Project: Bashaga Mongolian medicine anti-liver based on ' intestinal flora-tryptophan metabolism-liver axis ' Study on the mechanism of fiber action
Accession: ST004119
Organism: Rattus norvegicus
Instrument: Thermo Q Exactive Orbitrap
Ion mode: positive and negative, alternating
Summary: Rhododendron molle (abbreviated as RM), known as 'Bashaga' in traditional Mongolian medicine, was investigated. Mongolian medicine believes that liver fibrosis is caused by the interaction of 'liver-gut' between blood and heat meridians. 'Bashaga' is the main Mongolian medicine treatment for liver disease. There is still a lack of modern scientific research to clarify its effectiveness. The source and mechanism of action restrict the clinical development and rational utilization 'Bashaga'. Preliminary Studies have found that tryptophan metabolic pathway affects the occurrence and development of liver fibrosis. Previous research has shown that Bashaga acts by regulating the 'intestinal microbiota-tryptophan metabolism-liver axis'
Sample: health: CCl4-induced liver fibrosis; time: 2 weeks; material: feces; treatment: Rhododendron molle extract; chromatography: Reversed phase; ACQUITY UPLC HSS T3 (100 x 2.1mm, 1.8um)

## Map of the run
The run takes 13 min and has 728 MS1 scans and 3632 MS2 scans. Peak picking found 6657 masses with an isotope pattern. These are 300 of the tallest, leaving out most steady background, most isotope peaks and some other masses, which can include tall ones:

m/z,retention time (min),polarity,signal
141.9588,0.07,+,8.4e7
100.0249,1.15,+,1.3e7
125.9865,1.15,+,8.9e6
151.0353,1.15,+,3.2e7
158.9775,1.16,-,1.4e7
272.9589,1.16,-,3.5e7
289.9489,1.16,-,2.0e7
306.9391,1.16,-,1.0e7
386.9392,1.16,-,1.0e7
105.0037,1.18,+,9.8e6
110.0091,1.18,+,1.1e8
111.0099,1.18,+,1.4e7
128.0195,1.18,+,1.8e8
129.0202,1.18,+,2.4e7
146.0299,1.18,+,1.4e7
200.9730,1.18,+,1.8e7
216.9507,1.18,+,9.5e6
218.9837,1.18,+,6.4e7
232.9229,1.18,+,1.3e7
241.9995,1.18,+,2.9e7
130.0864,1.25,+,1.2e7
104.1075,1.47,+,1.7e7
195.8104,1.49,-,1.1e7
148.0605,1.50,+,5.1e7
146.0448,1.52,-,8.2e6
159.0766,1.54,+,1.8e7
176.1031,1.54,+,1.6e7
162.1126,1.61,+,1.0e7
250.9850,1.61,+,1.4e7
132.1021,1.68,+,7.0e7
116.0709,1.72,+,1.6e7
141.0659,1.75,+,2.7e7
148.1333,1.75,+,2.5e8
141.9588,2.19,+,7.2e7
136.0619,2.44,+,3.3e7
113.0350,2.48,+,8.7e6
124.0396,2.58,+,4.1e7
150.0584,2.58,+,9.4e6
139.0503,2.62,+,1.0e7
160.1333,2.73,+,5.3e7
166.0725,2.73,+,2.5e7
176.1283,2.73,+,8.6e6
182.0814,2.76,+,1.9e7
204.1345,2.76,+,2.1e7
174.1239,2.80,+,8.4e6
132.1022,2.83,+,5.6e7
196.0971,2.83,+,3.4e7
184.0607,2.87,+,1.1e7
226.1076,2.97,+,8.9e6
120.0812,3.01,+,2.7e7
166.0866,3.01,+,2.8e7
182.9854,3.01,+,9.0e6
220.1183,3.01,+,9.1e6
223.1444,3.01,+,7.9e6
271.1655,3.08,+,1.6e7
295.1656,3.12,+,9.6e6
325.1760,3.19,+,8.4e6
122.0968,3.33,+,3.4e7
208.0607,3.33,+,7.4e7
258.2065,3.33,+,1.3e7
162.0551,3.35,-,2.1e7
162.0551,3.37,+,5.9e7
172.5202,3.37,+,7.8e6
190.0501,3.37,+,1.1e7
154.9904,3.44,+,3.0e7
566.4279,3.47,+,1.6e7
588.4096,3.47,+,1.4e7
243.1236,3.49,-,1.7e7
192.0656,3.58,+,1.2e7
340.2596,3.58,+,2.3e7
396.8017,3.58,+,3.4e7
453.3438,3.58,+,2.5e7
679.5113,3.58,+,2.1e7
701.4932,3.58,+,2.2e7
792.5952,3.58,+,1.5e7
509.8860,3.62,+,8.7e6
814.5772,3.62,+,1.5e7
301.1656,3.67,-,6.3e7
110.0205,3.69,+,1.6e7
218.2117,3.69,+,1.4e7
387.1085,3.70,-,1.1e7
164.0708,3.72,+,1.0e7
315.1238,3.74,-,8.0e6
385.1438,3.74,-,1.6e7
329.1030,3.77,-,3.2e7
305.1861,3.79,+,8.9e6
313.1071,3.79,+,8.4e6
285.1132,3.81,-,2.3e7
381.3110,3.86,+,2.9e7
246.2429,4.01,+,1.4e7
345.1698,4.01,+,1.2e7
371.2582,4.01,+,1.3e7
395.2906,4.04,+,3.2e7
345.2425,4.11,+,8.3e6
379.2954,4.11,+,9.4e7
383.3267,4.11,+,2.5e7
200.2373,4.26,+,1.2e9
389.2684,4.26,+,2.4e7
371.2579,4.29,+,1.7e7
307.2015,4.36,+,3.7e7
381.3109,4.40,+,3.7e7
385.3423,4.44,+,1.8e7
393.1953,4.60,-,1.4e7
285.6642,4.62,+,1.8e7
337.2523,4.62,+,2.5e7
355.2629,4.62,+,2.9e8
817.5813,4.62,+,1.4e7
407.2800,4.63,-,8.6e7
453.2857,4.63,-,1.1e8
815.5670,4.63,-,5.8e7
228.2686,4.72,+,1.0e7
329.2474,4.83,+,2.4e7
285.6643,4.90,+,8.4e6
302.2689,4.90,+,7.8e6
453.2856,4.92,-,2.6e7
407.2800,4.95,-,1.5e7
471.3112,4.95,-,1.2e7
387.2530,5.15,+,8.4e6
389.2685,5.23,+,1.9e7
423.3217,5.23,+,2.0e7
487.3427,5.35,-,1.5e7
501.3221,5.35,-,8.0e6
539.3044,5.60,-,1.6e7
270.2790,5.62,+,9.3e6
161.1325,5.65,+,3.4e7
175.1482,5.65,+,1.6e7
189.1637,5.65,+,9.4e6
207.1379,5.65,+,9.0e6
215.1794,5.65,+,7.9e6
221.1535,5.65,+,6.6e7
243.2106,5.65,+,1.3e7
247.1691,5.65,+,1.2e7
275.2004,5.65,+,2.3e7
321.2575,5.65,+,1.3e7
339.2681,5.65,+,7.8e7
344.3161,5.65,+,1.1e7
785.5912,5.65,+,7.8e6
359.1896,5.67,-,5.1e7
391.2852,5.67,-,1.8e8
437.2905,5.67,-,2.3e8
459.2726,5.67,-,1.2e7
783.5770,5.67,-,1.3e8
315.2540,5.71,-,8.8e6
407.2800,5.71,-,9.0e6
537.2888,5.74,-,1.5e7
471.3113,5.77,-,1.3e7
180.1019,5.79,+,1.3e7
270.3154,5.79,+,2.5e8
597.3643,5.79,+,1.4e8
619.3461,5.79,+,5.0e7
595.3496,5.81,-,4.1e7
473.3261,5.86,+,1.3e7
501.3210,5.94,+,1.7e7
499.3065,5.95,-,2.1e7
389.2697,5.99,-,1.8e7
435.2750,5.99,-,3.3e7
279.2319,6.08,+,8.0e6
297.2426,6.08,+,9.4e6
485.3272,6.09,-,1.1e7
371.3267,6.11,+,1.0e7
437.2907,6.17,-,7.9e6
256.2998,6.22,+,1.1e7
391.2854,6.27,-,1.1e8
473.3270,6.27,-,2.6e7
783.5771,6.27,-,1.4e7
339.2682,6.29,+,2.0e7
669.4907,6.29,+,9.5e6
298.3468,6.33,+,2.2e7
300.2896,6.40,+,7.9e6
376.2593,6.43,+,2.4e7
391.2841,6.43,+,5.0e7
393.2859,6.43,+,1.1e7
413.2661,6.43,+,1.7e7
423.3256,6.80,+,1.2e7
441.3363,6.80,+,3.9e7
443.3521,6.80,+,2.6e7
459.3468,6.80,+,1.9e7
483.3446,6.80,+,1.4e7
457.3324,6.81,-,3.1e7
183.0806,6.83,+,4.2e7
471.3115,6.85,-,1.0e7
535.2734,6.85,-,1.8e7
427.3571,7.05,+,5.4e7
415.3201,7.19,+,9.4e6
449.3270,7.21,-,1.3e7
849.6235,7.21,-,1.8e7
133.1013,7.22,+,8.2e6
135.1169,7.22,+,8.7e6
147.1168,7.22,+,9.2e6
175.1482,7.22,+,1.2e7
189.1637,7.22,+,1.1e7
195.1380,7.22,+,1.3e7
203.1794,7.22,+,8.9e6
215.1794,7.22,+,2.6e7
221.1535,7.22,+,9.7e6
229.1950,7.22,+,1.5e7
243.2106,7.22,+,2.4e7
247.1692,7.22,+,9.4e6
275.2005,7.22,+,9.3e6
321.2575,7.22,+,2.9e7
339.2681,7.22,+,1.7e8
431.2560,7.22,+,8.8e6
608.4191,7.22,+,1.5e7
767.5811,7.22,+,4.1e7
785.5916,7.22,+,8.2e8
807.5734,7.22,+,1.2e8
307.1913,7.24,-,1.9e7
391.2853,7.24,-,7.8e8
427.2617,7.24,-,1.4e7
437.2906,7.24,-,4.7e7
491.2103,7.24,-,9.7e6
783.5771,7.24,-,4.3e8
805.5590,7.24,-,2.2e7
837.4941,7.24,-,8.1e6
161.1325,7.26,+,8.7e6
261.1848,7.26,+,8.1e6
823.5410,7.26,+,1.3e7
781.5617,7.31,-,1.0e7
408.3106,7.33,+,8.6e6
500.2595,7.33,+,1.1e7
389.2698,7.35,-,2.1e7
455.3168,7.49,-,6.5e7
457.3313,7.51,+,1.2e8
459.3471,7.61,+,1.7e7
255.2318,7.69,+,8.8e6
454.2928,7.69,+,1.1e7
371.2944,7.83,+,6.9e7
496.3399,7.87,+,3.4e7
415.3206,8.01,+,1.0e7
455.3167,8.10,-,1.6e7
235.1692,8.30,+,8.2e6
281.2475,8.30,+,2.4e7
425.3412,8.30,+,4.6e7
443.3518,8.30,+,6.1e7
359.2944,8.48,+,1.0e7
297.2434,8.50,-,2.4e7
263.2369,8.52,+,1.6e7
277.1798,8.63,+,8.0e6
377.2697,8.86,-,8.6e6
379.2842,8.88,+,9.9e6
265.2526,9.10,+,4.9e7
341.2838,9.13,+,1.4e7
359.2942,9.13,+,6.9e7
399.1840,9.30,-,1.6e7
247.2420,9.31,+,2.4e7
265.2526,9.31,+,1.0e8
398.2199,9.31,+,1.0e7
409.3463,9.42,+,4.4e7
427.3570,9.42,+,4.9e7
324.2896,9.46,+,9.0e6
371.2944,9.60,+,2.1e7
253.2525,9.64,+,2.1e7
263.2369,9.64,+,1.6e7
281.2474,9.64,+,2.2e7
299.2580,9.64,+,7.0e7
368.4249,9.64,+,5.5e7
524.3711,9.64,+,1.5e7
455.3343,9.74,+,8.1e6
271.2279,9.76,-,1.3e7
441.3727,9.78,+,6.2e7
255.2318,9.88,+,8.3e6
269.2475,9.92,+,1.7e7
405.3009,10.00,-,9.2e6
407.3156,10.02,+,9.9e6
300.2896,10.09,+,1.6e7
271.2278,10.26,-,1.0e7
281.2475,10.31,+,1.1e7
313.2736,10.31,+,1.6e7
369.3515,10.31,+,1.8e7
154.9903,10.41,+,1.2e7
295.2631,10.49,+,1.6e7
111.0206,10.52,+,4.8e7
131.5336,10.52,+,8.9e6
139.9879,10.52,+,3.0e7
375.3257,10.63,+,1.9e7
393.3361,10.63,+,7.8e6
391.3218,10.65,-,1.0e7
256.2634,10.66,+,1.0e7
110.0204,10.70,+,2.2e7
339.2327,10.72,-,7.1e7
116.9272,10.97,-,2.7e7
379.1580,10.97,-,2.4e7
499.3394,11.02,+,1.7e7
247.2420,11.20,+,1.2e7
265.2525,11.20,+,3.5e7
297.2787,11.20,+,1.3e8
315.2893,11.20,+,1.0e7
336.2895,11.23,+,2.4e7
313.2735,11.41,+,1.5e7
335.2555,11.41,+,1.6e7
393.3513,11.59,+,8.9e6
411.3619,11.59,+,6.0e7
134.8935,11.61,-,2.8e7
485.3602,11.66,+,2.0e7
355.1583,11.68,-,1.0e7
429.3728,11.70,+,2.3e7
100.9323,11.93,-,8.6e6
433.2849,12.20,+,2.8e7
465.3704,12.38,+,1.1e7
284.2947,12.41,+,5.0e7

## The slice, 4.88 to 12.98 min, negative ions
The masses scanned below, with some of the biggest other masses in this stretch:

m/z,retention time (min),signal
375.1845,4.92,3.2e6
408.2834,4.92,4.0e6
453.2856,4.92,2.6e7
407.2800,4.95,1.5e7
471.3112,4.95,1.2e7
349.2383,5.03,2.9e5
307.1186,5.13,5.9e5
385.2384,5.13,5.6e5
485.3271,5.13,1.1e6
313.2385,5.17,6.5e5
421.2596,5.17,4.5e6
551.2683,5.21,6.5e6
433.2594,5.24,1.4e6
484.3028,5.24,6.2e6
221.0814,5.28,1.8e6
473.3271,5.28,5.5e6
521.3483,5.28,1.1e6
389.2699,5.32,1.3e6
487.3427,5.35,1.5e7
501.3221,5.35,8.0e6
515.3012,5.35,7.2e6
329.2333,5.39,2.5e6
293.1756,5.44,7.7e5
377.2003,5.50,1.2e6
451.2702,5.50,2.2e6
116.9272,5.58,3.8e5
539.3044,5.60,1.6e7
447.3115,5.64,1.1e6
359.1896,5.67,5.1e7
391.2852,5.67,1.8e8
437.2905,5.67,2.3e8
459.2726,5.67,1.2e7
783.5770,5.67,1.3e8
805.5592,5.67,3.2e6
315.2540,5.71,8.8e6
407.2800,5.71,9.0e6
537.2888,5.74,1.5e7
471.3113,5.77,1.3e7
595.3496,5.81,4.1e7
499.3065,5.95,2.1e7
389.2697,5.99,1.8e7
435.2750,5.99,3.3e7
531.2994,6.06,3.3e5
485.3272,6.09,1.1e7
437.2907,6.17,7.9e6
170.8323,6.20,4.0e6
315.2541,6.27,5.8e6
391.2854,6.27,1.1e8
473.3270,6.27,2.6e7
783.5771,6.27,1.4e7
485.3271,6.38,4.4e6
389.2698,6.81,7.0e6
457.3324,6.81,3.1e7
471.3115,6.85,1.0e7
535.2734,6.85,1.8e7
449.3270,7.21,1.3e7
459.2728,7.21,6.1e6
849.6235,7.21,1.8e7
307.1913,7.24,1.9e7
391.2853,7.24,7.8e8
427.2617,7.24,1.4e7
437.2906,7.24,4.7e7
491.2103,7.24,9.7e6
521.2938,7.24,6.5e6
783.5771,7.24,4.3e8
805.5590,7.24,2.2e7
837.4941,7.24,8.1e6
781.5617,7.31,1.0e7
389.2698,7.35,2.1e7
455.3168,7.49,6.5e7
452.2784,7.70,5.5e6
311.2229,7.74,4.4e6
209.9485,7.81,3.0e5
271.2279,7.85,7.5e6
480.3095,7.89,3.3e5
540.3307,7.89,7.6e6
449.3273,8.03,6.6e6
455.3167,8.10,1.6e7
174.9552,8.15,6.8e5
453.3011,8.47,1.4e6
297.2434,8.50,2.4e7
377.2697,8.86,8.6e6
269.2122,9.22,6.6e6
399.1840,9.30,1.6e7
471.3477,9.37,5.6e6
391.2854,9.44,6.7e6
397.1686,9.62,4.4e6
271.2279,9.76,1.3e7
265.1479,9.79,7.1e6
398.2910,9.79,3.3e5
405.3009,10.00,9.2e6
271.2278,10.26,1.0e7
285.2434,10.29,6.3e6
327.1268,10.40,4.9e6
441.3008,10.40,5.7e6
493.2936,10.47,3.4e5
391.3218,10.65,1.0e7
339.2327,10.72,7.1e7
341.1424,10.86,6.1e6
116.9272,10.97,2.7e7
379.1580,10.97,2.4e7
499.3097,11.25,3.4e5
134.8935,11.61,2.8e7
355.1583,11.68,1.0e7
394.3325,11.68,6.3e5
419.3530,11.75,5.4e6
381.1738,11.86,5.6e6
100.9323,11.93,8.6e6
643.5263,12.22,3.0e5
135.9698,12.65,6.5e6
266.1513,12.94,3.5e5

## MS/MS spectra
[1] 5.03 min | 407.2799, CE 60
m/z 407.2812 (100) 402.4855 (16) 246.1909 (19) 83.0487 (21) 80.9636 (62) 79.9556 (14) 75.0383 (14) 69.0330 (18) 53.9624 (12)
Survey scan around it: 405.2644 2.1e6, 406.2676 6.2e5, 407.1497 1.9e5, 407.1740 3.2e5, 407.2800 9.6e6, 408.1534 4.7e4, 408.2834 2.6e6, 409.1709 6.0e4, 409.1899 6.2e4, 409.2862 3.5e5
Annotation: Best ion formula, uncertain: C24H39O5-. This scan alone may not settle the call. Some main peaks are unassigned, so the spectrum may be mixed.

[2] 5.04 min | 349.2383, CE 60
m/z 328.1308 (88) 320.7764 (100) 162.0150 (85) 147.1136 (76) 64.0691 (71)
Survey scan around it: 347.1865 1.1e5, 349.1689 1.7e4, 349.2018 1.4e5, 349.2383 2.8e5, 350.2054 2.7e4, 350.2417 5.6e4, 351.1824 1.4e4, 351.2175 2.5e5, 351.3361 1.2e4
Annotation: Best ion formula, uncertain: C21H33O4-. Some main peaks are unassigned, so the spectrum may be mixed.

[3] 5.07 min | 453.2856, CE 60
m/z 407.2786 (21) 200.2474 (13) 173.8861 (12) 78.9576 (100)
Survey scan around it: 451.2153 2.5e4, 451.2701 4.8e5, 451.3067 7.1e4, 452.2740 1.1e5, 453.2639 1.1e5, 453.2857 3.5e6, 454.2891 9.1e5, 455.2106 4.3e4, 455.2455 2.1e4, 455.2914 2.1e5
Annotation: Best ion formula, uncertain: C25H41O7-. Some main peaks are unassigned, so the spectrum may be mixed.

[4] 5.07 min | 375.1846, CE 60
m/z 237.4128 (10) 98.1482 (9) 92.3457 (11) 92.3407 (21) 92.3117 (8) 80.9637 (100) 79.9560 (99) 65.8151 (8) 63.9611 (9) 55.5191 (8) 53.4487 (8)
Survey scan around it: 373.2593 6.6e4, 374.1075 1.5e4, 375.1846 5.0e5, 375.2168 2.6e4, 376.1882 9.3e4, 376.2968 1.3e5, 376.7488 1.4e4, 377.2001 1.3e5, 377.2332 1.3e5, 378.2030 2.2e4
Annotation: Best ion formula, uncertain: C18H31O6S-. This scan alone may not settle the call. Some main peaks are unassigned, so the spectrum may be mixed.

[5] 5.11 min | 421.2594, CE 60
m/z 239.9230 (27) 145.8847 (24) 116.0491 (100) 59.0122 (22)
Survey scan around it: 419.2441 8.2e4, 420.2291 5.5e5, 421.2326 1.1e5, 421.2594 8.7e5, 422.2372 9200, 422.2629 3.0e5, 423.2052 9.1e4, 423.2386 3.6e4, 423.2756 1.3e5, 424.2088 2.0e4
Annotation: Best ion formula, uncertain: C24H37O6-. This scan alone may not settle the call.

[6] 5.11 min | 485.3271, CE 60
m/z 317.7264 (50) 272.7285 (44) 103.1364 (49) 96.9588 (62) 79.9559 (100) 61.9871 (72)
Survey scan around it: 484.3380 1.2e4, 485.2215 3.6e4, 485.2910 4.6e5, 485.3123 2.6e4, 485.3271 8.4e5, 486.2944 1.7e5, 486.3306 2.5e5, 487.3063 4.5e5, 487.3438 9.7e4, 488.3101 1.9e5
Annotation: Best ion formula, uncertain: C30H45O5-. Another ion of the same compound would help confirm this. Some main peaks are unassigned, so the spectrum may be mixed.

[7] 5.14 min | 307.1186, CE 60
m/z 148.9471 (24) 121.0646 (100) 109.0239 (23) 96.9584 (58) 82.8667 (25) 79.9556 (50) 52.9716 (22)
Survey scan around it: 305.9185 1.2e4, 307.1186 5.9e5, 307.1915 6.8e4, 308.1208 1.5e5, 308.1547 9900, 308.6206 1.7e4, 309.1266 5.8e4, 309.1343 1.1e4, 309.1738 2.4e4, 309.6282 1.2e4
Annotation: Best ion formula, uncertain: C16H19O6-. Some main peaks are unassigned, so the spectrum may be mixed.

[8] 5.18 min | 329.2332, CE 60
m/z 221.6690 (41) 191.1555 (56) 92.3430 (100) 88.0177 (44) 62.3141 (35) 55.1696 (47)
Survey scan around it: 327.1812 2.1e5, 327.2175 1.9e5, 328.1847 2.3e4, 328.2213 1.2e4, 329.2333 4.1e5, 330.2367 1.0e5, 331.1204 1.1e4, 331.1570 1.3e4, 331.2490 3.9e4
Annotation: Best ion formula, uncertain: C18H33O5-. This scan alone may not settle the call. Some main peaks are unassigned, so the spectrum may be mixed.

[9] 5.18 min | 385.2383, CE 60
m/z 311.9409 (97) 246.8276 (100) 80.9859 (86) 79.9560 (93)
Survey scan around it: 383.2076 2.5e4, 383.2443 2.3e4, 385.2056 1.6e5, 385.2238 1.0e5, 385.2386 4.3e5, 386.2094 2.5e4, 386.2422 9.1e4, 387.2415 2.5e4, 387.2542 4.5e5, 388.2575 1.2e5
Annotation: Best ion formula, uncertain: C24H33O4-. This scan alone may not settle the call. Some main peaks are unassigned, so the spectrum may be mixed.

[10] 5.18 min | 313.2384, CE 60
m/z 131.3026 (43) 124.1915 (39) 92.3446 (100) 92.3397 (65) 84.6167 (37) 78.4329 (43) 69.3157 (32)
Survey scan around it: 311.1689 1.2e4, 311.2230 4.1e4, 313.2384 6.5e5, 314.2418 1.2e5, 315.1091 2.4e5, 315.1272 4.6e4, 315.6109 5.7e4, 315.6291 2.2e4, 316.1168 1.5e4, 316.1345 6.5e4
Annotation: The ion is C18H33O4-. This scan alone may not settle the call. Some main peaks are unassigned, so the spectrum may be mixed.

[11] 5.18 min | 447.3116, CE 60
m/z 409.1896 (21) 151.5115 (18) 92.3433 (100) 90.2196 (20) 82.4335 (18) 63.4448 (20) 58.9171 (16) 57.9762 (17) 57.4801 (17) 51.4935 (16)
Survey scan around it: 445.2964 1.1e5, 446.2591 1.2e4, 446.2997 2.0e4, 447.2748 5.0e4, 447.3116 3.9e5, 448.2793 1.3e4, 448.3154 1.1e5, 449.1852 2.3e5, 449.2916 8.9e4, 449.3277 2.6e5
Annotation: Best ion formula, uncertain: C27H43O5-. Another ion of the same compound would help confirm this. Some main peaks are unassigned, so the spectrum may be mixed.

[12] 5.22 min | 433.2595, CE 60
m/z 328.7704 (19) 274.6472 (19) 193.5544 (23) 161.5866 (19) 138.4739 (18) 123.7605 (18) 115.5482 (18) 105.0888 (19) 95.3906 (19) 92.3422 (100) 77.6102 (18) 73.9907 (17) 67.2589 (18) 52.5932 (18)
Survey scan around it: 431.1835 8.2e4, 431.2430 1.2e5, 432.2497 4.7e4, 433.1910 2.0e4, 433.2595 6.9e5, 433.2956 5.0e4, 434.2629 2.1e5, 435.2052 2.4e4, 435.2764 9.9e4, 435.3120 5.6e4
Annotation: Best ion formula, uncertain: C25H37O6-. Some main peaks are unassigned, so the spectrum may be mixed.

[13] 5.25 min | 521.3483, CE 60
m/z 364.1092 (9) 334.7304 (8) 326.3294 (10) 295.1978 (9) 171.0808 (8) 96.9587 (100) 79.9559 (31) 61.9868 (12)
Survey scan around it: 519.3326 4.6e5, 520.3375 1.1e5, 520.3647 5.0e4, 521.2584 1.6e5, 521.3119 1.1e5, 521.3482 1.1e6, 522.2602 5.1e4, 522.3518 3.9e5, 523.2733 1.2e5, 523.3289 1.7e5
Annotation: Best ion formula, uncertain: C30H49O7-. Another ion of the same compound would help confirm this. Some main peaks are unassigned, so the spectrum may be mixed.

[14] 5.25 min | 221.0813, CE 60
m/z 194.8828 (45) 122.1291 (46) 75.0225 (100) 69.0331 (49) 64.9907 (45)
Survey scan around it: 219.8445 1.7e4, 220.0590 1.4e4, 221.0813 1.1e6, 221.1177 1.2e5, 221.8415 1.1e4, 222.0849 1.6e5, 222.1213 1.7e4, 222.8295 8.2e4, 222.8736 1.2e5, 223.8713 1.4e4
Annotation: The ion is C12H13O4-. This scan alone may not settle the call. Some main peaks are unassigned, so the spectrum may be mixed.

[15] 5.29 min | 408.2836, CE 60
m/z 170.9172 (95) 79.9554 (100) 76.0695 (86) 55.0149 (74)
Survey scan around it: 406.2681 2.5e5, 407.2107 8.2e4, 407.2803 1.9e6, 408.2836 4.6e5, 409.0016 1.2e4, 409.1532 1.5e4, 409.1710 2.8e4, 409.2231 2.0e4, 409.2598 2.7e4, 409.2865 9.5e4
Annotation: Best ion formula, uncertain: C24H39O5-. The selected precursor is its M+1 isotope peak.

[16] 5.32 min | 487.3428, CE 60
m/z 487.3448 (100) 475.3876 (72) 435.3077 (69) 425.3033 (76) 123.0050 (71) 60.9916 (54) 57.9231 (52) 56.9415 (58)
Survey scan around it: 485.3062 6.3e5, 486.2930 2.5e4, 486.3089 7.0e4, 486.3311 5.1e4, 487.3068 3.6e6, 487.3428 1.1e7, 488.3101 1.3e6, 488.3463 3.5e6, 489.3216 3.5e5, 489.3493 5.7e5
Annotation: Best ion formula, uncertain: C30H47O5-. This scan alone may not settle the call. Some main peaks are unassigned, so the spectrum may be mixed.

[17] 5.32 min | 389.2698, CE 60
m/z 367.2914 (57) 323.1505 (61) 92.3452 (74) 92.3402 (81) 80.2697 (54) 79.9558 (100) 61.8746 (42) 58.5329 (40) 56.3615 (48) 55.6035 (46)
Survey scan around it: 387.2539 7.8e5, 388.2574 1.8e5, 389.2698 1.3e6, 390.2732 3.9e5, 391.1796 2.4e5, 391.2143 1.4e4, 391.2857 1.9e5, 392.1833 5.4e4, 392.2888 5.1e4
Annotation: Best ion formula, uncertain: C24H37O4-. Some main peaks are unassigned, so the spectrum may be mixed.

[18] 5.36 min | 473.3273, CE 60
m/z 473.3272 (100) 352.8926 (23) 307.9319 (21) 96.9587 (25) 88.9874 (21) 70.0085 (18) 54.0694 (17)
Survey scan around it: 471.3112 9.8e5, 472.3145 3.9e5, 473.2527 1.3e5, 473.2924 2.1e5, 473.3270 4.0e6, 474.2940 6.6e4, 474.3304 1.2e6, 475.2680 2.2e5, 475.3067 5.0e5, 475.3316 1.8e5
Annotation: Best ion formula, uncertain: C29H45O5-.

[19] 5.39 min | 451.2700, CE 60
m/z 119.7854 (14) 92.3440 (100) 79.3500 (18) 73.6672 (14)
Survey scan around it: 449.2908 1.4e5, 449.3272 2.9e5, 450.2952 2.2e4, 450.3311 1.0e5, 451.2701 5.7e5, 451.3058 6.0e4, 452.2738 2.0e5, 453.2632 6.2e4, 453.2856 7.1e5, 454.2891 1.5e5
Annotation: The ion is C25H39O7-. This scan alone may not settle the call. Some main peaks are unassigned, so the spectrum may be mixed.

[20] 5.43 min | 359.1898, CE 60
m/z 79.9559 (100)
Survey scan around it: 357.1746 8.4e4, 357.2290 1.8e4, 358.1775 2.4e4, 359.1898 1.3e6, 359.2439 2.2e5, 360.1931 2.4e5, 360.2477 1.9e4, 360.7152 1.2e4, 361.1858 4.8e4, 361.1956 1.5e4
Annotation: Best ion formula, uncertain: C18H31O5S-. Another ion of the same compound would help confirm this.

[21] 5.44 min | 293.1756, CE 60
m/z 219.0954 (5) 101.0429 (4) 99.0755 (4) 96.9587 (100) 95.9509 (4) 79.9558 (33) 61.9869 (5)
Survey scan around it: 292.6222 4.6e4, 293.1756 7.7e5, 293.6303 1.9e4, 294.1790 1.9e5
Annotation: The ion is C17H25O4-. This scan alone may not settle the call. Some main peaks are unassigned, so the spectrum may be mixed.

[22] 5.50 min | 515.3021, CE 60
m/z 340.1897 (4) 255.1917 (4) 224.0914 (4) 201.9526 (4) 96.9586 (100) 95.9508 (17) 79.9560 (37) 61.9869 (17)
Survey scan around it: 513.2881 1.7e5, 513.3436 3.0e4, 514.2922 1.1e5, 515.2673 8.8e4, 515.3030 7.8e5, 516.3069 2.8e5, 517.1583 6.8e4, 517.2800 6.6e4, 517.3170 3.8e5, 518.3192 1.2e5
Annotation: Best ion formula, uncertain: C30H43O7-. This scan alone may not settle the call. Some main peaks are unassigned, so the spectrum may be mixed.

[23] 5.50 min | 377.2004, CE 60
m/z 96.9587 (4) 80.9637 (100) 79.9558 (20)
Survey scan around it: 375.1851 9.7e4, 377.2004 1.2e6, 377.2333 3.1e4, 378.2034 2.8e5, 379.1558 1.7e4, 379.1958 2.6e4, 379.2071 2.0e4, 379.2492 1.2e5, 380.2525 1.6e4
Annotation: Best ion formula, uncertain: C18H33O6S-. This scan alone may not settle the call.

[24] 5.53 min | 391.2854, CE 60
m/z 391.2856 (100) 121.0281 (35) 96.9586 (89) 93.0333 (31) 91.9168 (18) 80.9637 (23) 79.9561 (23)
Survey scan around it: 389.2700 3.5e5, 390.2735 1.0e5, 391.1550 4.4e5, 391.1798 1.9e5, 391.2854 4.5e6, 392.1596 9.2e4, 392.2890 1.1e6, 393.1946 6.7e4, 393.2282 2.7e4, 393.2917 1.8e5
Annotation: The ion is C24H39O4-. This scan alone may not settle the call.

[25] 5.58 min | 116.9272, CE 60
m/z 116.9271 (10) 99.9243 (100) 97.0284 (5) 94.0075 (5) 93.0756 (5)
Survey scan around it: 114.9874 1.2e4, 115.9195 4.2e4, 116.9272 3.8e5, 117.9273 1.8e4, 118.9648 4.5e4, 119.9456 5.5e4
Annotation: Likely inorganic or metal-containing ion.

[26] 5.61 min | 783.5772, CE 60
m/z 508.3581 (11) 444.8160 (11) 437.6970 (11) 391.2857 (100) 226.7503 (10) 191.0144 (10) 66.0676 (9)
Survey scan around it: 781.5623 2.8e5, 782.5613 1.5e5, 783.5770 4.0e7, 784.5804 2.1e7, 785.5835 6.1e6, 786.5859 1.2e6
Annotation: Comes out with scan 24, and the two masses fit one molecule, C24H40O4, as [M-H]- there and [2M-H]- here. So this ion is probably C48H79O8-.

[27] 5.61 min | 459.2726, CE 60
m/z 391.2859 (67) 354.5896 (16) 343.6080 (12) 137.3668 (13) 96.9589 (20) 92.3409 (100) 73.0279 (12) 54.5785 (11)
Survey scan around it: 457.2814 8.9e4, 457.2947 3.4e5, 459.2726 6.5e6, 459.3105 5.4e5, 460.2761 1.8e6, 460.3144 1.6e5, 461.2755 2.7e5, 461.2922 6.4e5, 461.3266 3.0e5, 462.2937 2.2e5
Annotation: Comes out with scan 24, and together they fit one molecule, C24H40O4, as [M-H]- there and [M-H+HCOONa]- here. The ion is then C25H40NaO6-.

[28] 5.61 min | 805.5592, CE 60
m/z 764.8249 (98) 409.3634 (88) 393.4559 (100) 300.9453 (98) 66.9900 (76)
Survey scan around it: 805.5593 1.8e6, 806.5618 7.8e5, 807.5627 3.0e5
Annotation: Best ion formula, uncertain: C48H78NaO8-. Another ion of the same compound would help confirm this. Some main peaks are unassigned, so the spectrum may be mixed.

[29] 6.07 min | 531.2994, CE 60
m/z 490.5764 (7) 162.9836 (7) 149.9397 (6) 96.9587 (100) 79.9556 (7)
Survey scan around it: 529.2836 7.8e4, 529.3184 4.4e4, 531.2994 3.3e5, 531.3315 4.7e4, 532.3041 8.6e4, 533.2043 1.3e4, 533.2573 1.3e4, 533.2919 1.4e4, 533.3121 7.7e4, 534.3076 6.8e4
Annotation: Best ion formula, uncertain: C27H47O8S-.

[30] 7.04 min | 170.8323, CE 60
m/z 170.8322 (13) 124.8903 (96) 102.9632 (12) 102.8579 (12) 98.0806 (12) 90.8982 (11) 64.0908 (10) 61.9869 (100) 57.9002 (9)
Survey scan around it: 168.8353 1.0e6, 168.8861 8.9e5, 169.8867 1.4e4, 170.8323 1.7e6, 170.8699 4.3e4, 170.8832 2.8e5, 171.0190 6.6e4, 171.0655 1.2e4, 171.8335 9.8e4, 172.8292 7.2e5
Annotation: Likely inorganic or metal-containing ion.

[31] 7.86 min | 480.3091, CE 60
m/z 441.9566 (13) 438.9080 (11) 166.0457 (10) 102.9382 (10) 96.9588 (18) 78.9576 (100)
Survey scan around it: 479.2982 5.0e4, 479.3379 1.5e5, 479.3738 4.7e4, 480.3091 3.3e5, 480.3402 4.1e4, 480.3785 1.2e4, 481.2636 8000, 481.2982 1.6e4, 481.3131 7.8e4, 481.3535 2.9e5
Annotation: Best ion formula, uncertain: C23H47NO7P-.

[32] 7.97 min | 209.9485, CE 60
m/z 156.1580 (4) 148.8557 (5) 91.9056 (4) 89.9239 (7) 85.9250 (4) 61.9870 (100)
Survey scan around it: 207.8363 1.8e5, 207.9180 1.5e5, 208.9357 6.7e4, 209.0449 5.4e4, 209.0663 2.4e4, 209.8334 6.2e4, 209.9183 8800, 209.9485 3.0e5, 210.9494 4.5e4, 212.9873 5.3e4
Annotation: Likely inorganic or metal-containing ion.

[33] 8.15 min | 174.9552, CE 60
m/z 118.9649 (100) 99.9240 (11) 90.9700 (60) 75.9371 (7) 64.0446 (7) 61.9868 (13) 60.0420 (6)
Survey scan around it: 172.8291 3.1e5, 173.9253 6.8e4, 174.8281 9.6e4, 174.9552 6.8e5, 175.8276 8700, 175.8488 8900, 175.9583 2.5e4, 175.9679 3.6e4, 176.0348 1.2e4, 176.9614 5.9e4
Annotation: Likely inorganic or metal-containing ion.

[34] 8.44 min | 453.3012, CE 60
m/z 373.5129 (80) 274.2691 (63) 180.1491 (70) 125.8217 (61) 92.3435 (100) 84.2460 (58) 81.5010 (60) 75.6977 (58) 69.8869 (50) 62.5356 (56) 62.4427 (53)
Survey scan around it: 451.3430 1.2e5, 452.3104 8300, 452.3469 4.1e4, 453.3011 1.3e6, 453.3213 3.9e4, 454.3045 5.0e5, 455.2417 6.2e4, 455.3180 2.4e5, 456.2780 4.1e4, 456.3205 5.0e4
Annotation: Best ion formula, uncertain: C29H41O4-. Some main peaks are unassigned, so the spectrum may be mixed.

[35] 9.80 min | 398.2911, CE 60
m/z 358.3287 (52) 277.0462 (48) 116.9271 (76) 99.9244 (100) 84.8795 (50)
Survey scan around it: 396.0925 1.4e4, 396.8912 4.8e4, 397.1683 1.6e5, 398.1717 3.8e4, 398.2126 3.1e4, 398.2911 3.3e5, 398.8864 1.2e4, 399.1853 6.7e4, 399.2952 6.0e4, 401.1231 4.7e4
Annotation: Best ion formula, uncertain: C22H40NO5-. Some main peaks are unassigned, so the spectrum may be mixed.

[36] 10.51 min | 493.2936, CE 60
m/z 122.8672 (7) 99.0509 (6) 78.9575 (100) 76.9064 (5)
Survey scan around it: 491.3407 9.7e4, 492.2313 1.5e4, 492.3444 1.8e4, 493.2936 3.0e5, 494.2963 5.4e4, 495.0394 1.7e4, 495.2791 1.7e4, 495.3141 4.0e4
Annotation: Best ion formula, uncertain: C24H46O8P-. Some main peaks are unassigned, so the spectrum may be mixed.

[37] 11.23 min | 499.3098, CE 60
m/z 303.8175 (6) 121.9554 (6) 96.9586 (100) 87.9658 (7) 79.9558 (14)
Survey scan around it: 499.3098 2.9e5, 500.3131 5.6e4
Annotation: The ion is C27H47O6S-. This scan alone may not settle the call.

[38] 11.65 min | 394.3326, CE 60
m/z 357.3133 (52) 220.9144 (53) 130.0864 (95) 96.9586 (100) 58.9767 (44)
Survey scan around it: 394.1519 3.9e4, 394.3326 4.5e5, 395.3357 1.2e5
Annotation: Best ion formula, uncertain: C24H44NO3-. Some main peaks are unassigned, so the spectrum may be mixed.

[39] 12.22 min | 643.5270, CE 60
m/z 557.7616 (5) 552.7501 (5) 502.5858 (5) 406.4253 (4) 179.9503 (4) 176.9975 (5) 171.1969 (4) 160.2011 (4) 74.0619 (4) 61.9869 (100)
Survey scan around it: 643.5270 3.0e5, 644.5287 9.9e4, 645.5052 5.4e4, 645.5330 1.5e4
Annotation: Likely inorganic or metal-containing ion.

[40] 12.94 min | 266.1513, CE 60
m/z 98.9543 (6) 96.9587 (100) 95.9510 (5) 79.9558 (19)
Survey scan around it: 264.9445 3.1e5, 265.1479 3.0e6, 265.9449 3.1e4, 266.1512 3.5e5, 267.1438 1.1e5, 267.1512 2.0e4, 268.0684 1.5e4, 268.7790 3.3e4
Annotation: Likely inorganic or metal-containing ion.

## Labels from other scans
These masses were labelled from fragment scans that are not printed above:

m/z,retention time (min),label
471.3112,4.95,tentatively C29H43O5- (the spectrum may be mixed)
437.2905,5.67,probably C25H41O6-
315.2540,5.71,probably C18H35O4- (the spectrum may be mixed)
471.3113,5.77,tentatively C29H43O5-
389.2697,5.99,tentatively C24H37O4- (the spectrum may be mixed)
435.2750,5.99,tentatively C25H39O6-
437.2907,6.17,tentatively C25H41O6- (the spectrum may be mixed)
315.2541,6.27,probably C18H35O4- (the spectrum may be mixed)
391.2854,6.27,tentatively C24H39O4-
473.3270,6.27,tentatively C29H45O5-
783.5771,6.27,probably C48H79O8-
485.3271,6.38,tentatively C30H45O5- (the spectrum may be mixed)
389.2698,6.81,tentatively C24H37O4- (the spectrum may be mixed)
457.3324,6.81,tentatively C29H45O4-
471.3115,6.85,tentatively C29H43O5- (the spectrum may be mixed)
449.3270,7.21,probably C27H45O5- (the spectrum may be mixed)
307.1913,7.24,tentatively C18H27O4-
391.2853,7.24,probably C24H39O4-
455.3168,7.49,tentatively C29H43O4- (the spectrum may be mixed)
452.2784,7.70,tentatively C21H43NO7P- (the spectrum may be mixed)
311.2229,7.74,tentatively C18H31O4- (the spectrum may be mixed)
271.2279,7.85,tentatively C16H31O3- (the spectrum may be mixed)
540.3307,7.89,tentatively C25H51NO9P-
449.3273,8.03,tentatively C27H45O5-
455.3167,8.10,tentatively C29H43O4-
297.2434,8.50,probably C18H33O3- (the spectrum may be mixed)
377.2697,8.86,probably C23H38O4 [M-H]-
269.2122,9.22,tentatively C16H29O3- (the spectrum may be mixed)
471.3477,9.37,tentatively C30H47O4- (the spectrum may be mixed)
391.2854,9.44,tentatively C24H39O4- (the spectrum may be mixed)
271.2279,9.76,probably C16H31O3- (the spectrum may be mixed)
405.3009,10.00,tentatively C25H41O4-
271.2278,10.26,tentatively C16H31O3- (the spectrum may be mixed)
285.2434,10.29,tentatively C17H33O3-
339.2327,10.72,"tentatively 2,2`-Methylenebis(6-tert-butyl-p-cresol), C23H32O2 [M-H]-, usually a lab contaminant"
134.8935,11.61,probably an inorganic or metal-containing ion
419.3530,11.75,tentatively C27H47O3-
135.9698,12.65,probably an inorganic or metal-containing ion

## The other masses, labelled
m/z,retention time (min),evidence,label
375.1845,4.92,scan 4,tentatively C18H31O6S- (the spectrum may be mixed)
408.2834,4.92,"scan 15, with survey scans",probably an isotope peak of 407.2800
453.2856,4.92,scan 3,tentatively C25H41O7- (the spectrum may be mixed)
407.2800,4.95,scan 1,tentatively C24H39O5- (the spectrum may be mixed)
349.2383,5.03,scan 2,tentatively C21H33O4- (the spectrum may be mixed)
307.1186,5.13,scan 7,tentatively C16H19O6- (the spectrum may be mixed)
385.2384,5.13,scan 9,tentatively C24H33O4- (the spectrum may be mixed)
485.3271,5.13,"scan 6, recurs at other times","tentatively C30H45O5- (the spectrum may be mixed) (perhaps background, or a peak's tail)"
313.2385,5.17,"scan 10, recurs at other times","probably C18H33O4- (the spectrum may be mixed) (perhaps background, or a peak's tail)"
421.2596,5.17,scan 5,tentatively C24H37O6-
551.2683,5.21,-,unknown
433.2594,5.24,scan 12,tentatively C25H37O6- (the spectrum may be mixed)
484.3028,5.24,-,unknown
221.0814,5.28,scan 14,probably C12H13O4- (the spectrum may be mixed)
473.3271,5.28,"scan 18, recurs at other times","tentatively C29H45O5- (perhaps background, or a peak's tail)"
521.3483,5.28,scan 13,tentatively C30H49O7- (the spectrum may be mixed)
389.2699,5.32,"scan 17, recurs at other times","tentatively C24H37O4- (the spectrum may be mixed) (perhaps background, or a peak's tail)"
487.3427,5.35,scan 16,tentatively C30H47O5- (the spectrum may be mixed)
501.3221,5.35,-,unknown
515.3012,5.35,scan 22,tentatively C30H43O7- (the spectrum may be mixed)
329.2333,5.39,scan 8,tentatively C18H33O5- (the spectrum may be mixed)
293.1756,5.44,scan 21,probably C17H25O4- (the spectrum may be mixed)
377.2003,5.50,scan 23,tentatively C18H33O6S-
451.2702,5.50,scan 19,probably C25H39O7- (the spectrum may be mixed)
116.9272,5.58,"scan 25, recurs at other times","probably an inorganic or metal-containing ion (perhaps background, or a peak's tail)"
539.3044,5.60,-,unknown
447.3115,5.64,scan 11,tentatively C27H43O5- (the spectrum may be mixed)
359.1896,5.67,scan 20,tentatively C18H31O5S-
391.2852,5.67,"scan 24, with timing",probably [M-H]- of the molecule that gives 437.2905 (C24H40O4)
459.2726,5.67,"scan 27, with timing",probably [M-H+HCOONa]- of the molecule that gives 437.2905 (C24H40O4)
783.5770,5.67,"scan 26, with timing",probably [2M-H]- of the molecule that gives 437.2905 (C24H40O4)
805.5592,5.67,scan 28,tentatively C48H78NaO8- (the spectrum may be mixed)
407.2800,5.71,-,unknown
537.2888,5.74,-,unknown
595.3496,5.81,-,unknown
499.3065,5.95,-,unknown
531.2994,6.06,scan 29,tentatively C27H47O8S-
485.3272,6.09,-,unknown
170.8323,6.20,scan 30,probably an inorganic or metal-containing ion
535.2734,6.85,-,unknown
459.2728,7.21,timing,probably [M-H+HCOONa]- of the molecule that gives 391.2853 (C24H40O4)
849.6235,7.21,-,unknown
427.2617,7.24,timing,probably [M+Cl]- of the molecule that gives 391.2853 (C24H40O4)
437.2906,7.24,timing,probably [M+HCOO]- of the molecule that gives 391.2853 (C24H40O4)
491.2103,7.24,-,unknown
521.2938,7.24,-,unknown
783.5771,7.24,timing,probably [2M-H]- of the molecule that gives 391.2853 (C24H40O4)
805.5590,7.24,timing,probably [2M+Na-2H]- of the molecule that gives 391.2853 (C24H40O4)
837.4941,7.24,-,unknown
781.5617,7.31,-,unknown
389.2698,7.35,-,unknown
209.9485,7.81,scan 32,probably an inorganic or metal-containing ion
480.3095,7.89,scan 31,tentatively C23H47NO7P-
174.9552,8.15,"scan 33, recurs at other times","probably an inorganic or metal-containing ion (perhaps background, or a peak's tail)"
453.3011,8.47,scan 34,tentatively C29H41O4- (the spectrum may be mixed)
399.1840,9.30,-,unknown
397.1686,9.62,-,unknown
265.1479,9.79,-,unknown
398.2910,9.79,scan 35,tentatively C22H40NO5- (the spectrum may be mixed)
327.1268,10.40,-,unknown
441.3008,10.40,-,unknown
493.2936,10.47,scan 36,tentatively C24H46O8P- (the spectrum may be mixed)
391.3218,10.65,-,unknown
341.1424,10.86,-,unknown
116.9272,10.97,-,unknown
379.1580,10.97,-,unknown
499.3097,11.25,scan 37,probably C27H47O6S-
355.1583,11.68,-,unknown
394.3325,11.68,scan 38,tentatively C24H44NO3- (the spectrum may be mixed)
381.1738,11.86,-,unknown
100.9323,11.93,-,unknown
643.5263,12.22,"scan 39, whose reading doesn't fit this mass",unknown
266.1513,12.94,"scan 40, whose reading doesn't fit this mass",unknown

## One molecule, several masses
- At 5.67 min, 4 masses probably come from one molecule, C24H40O4: 437.2905 [M+HCOO]-, 391.2852 [M-H]-, 459.2726 [M-H+HCOONa]- and 783.5770 [2M-H]-.
- At 7.24 min, 6 masses probably come from one molecule, C24H40O4: 391.2853 [M-H]-, 437.2906 [M+HCOO]-, 427.2617 [M+Cl]-, 459.2728 [M-H+HCOONa]-, 783.5771 [2M-H]- and 805.5590 [2M+Na-2H]-.